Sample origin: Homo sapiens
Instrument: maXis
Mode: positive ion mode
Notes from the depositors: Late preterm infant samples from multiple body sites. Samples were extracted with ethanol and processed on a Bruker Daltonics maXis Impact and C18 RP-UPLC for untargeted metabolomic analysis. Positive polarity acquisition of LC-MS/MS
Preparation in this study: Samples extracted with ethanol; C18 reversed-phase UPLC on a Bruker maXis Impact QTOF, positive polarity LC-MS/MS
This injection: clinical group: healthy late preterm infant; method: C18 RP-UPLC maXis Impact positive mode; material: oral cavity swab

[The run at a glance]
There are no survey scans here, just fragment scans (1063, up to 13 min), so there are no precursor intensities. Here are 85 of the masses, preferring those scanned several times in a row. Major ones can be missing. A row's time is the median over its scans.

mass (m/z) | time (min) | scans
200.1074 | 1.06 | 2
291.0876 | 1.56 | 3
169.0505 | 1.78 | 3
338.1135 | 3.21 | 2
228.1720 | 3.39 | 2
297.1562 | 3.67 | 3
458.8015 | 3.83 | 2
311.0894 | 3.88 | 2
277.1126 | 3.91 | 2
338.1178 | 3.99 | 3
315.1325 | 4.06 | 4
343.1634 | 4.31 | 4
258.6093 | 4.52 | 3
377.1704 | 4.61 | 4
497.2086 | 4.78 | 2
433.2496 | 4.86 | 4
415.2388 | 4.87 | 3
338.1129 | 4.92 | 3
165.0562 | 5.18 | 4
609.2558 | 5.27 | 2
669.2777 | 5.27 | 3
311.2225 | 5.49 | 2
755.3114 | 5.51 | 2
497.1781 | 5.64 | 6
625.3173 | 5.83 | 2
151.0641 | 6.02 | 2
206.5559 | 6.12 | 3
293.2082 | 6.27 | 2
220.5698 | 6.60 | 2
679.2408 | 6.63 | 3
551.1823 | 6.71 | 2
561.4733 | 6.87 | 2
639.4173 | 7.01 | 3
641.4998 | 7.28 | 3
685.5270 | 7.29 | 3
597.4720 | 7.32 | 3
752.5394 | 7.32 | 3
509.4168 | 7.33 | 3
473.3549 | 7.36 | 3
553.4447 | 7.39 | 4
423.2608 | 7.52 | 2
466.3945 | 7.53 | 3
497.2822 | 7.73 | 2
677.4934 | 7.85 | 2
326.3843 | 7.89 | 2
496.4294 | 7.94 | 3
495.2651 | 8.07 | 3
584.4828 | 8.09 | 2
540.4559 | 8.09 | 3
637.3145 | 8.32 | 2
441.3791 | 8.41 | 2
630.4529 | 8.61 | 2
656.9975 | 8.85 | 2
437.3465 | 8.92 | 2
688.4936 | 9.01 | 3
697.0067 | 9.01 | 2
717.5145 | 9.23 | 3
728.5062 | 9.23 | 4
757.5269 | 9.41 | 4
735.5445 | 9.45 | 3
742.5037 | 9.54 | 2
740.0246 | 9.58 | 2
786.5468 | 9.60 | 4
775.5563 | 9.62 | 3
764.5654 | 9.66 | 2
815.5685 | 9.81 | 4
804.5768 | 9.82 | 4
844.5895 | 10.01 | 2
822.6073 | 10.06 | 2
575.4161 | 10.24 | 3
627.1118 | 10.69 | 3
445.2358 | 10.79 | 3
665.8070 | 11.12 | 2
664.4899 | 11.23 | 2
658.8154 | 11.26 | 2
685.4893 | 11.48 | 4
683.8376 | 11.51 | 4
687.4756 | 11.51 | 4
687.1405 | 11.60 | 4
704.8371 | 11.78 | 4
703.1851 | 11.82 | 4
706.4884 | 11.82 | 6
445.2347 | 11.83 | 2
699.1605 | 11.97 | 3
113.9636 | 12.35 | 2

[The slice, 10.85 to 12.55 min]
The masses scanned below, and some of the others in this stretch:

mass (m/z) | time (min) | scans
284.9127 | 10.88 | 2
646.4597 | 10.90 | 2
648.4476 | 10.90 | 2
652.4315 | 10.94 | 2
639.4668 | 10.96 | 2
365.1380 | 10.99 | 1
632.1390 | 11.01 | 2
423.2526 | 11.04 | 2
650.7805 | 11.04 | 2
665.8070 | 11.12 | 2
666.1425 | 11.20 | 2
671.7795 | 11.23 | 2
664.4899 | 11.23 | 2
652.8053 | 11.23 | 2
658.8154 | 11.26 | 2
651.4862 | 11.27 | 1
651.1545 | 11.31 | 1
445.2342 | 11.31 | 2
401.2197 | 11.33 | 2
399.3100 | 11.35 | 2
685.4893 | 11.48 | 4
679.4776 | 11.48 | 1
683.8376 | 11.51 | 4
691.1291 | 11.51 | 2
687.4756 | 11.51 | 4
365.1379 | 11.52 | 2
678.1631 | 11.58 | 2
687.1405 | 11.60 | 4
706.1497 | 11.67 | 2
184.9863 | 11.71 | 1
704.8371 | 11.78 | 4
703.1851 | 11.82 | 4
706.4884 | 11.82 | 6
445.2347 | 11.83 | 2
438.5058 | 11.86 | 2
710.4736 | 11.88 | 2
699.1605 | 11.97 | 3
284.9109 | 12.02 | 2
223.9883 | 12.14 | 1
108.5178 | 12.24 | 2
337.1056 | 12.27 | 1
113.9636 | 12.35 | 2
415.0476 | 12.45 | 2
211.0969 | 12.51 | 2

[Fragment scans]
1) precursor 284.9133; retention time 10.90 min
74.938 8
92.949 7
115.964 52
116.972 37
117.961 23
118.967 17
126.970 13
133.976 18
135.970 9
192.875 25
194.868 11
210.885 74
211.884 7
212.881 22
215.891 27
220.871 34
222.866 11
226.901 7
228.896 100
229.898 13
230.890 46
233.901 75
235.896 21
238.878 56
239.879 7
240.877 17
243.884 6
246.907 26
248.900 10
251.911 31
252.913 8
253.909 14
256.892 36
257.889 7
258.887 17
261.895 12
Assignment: Likely inorganic or metal-containing ion. Confidence 0.80.

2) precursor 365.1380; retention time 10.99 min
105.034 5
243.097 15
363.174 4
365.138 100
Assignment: Ion formula C20H22NaO5+; adduct and structure open. This scan alone may not settle the call. Confidence 0.91.
Peak assignments:
- m/z 365.138 C20H22NaO5+ precursor
- m/z 243.097 C13H16NaO3+
- m/z 105.034 C7H5O+

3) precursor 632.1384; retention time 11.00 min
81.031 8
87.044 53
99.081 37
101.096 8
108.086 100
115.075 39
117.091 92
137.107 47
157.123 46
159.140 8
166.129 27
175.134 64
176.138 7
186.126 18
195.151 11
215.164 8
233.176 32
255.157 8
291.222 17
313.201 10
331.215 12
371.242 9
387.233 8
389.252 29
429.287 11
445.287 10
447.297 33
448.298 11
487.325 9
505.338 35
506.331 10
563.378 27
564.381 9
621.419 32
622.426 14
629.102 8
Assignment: Low-mass fragments fit 87.044 C4H7O2+.

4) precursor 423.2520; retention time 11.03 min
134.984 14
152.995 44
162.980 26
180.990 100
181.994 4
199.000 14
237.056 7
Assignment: Tentatively dibutyl 2-dibutoxyphosphorylbutanedioate, CCCCOC(=O)CC(C(=O)OCCCC)P(=O)(OCCCC)OCCCC (C20H39O7P, [M+H]+). This scan alone may not settle the call. Confidence 0.57.
Peak assignments:
- m/z 199.000 C4H8O7P+
- m/z 180.990 C4H6O6P+
- m/z 162.980 C4H4O5P+
- m/z 152.995 C3H6O5P+
- m/z 134.984 C3H4O4P+
Ranked candidates for C20H39O7P [M+H]+:
- dibutyl 2-dibutoxyphosphorylbutanedioate, CCCCOC(=O)CC(C(=O)OCCCC)P(=O)(OCCCC)OCCCC (57%)
- not listed (43%)

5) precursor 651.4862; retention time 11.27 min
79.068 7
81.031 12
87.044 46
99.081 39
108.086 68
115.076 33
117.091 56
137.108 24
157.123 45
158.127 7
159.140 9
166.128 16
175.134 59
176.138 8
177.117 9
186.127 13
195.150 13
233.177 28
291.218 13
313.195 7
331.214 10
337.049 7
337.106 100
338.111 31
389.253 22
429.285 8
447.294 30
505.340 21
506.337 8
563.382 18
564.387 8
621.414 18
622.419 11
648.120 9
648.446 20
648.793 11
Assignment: Low-mass fragments fit 159.140 C9H19O2+, 87.044 C4H7O2+.

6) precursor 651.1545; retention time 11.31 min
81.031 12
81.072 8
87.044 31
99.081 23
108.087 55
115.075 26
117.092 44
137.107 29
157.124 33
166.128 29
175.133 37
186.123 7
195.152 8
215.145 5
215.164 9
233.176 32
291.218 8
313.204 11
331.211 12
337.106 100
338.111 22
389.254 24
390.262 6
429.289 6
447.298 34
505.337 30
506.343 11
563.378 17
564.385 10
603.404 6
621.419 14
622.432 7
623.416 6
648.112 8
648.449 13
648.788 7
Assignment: Low-mass fragments fit 87.044 C4H7O2+, 81.072 C6H9+.

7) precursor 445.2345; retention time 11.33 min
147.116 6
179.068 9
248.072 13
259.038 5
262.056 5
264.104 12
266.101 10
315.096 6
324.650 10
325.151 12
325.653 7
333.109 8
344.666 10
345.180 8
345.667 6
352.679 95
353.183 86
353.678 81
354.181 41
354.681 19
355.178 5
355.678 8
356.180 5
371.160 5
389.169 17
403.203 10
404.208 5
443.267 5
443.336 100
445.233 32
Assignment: Best ion formula, uncertain: C20H39NaO7P+. This scan alone may not settle the call. Some main peaks are unassigned, so the spectrum may be mixed.

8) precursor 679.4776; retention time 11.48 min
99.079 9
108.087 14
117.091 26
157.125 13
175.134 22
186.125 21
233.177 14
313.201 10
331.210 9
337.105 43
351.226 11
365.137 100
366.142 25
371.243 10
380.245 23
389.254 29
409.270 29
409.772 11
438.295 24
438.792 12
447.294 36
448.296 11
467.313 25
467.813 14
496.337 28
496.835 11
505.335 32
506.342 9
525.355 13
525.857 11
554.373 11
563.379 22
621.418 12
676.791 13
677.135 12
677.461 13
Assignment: Low-mass fragments fit 157.125 C9H17O2+.

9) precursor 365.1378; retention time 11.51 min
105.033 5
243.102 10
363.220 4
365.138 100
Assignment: [M+Na]+ of C20H22O5; a weak lead is Di(propylene glycol) dibenzoate, CC(COCC(C)OC(=O)c1ccccc1)OC(=O)c1ccccc1 or something close to it. Confidence 0.70.
Ranked candidates for C20H22O5 [M+Na]+:
- Di(propylene glycol) dibenzoate, CC(COCC(C)OC(=O)c1ccccc1)OC(=O)c1ccccc1 (23%)
- [2-(benzoyloxymethyl)-2-(hydroxymethyl)butyl] benzoate, CCC(CO)(COC(=O)c1ccccc1)COC(=O)c1ccccc1 (11%)
- 3-(3-benzoyloxypropoxy)propyl benzoate, O=C(OCCCOCCCOC(=O)c1ccccc1)c1ccccc1 (7%)
- 1-(1-benzoyloxypropoxy)propyl benzoate, CCC(OC(=O)c1ccccc1)OC(CC)OC(=O)c1ccccc1 (5%)
- 2-(2-benzoyloxypropoxy)propyl benzoate, CC(COC(=O)c1ccccc1)OCC(C)OC(=O)c1ccccc1 (4%)
- not listed (50%)

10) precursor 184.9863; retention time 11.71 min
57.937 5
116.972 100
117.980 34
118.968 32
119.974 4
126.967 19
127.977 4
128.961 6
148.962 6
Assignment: Likely inorganic or metal-containing ion. Confidence 0.80.

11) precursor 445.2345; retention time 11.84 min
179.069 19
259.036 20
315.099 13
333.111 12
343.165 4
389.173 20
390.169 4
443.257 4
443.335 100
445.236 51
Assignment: Best ion formula, uncertain: C20H39NaO7P+.

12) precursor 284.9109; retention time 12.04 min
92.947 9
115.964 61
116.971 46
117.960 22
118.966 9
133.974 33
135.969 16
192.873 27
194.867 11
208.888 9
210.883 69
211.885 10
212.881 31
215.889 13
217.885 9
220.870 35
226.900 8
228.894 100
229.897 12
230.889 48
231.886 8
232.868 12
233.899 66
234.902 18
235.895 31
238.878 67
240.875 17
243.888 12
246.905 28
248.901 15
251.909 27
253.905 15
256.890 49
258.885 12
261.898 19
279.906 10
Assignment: Likely inorganic or metal-containing ion. Confidence 0.80.

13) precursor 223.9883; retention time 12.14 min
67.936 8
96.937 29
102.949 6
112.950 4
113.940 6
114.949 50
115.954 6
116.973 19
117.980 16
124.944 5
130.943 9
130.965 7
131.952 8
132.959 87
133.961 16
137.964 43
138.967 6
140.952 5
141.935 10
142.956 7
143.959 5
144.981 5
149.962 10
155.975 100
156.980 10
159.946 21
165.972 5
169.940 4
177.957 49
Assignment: Likely inorganic or metal-containing ion. Confidence 0.80.

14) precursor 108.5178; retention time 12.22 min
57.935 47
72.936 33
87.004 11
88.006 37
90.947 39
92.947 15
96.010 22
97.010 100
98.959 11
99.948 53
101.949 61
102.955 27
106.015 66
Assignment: Likely inorganic or metal-containing ion. This scan alone may not settle the call. Confidence 0.78.

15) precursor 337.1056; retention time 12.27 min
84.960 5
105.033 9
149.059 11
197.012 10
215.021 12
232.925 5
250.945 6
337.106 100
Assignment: Best ion formula, uncertain: C18H18NaO5+.

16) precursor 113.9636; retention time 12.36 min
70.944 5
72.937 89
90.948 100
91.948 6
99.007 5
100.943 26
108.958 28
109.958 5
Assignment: Likely inorganic or metal-containing ion. Confidence 0.80.

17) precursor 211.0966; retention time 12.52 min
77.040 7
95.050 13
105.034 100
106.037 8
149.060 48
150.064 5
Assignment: [M+H]+ of C11H14O4, probably 2-(2-Hydroxyethoxy)ethyl benzoate, O=C(OCCOCCO)c1ccccc1. Confidence 0.75. Class: Benzene and substituted derivatives.
Peak assignments:
- m/z 149.060 C9H9O2+ (*CCOC(=O)c1ccccc1)
- m/z 105.034 C7H5O+ benzoyl
- m/z 95.050 C6H7O+
- m/z 77.040 C6H5+ phenyl
Ranked candidates for C11H14O4 [M+H]+:
- 2-(2-Hydroxyethoxy)ethyl benzoate, O=C(OCCOCCO)c1ccccc1 (75%)
- not listed (25%)

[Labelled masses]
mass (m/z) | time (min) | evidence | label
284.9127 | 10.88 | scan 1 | probably an inorganic or metal-containing ion
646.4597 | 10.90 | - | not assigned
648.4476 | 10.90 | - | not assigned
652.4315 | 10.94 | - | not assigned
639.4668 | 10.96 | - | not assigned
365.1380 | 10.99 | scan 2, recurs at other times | probably C20H22NaO5+ (perhaps background, or a peak's tail)
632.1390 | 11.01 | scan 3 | not assigned
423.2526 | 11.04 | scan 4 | tentatively dibutyl 2-dibutoxyphosphorylbutanedioate, C20H39O7P [M+H]+, usually a lab contaminant
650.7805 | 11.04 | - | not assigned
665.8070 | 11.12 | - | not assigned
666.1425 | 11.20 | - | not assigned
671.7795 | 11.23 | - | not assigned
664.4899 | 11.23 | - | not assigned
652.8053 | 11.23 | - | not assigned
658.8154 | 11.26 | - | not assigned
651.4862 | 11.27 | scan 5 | not assigned
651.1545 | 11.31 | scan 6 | not assigned
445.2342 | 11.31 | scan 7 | tentatively C20H39NaO7P+ (the spectrum may be mixed)
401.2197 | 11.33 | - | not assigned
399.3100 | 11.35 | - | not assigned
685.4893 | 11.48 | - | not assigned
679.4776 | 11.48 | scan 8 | not assigned
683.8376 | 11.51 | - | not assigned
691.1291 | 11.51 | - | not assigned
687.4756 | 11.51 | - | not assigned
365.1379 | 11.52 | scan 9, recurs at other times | tentatively Di(propylene glycol) dibenzoate or an isomer, C20H22O5 [M+Na]+, usually a lab contaminant (perhaps background, or a peak's tail)
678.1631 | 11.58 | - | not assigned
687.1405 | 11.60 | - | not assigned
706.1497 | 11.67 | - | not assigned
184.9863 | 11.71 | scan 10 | probably an inorganic or metal-containing ion
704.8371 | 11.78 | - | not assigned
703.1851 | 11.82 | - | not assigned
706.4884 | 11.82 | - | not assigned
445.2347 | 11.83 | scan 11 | tentatively C20H39NaO7P+
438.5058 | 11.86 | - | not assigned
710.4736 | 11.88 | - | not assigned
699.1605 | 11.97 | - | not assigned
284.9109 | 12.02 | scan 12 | probably an inorganic or metal-containing ion
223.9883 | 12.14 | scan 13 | probably an inorganic or metal-containing ion
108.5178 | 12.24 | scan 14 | probably an inorganic or metal-containing ion
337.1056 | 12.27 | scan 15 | tentatively C18H18NaO5+
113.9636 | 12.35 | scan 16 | probably an inorganic or metal-containing ion
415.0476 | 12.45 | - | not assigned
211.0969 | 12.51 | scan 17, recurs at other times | likely 2-(2-Hydroxyethoxy)ethyl benzoate, C11H14O4 [M+H]+, usually a lab contaminant (perhaps background, or a peak's tail)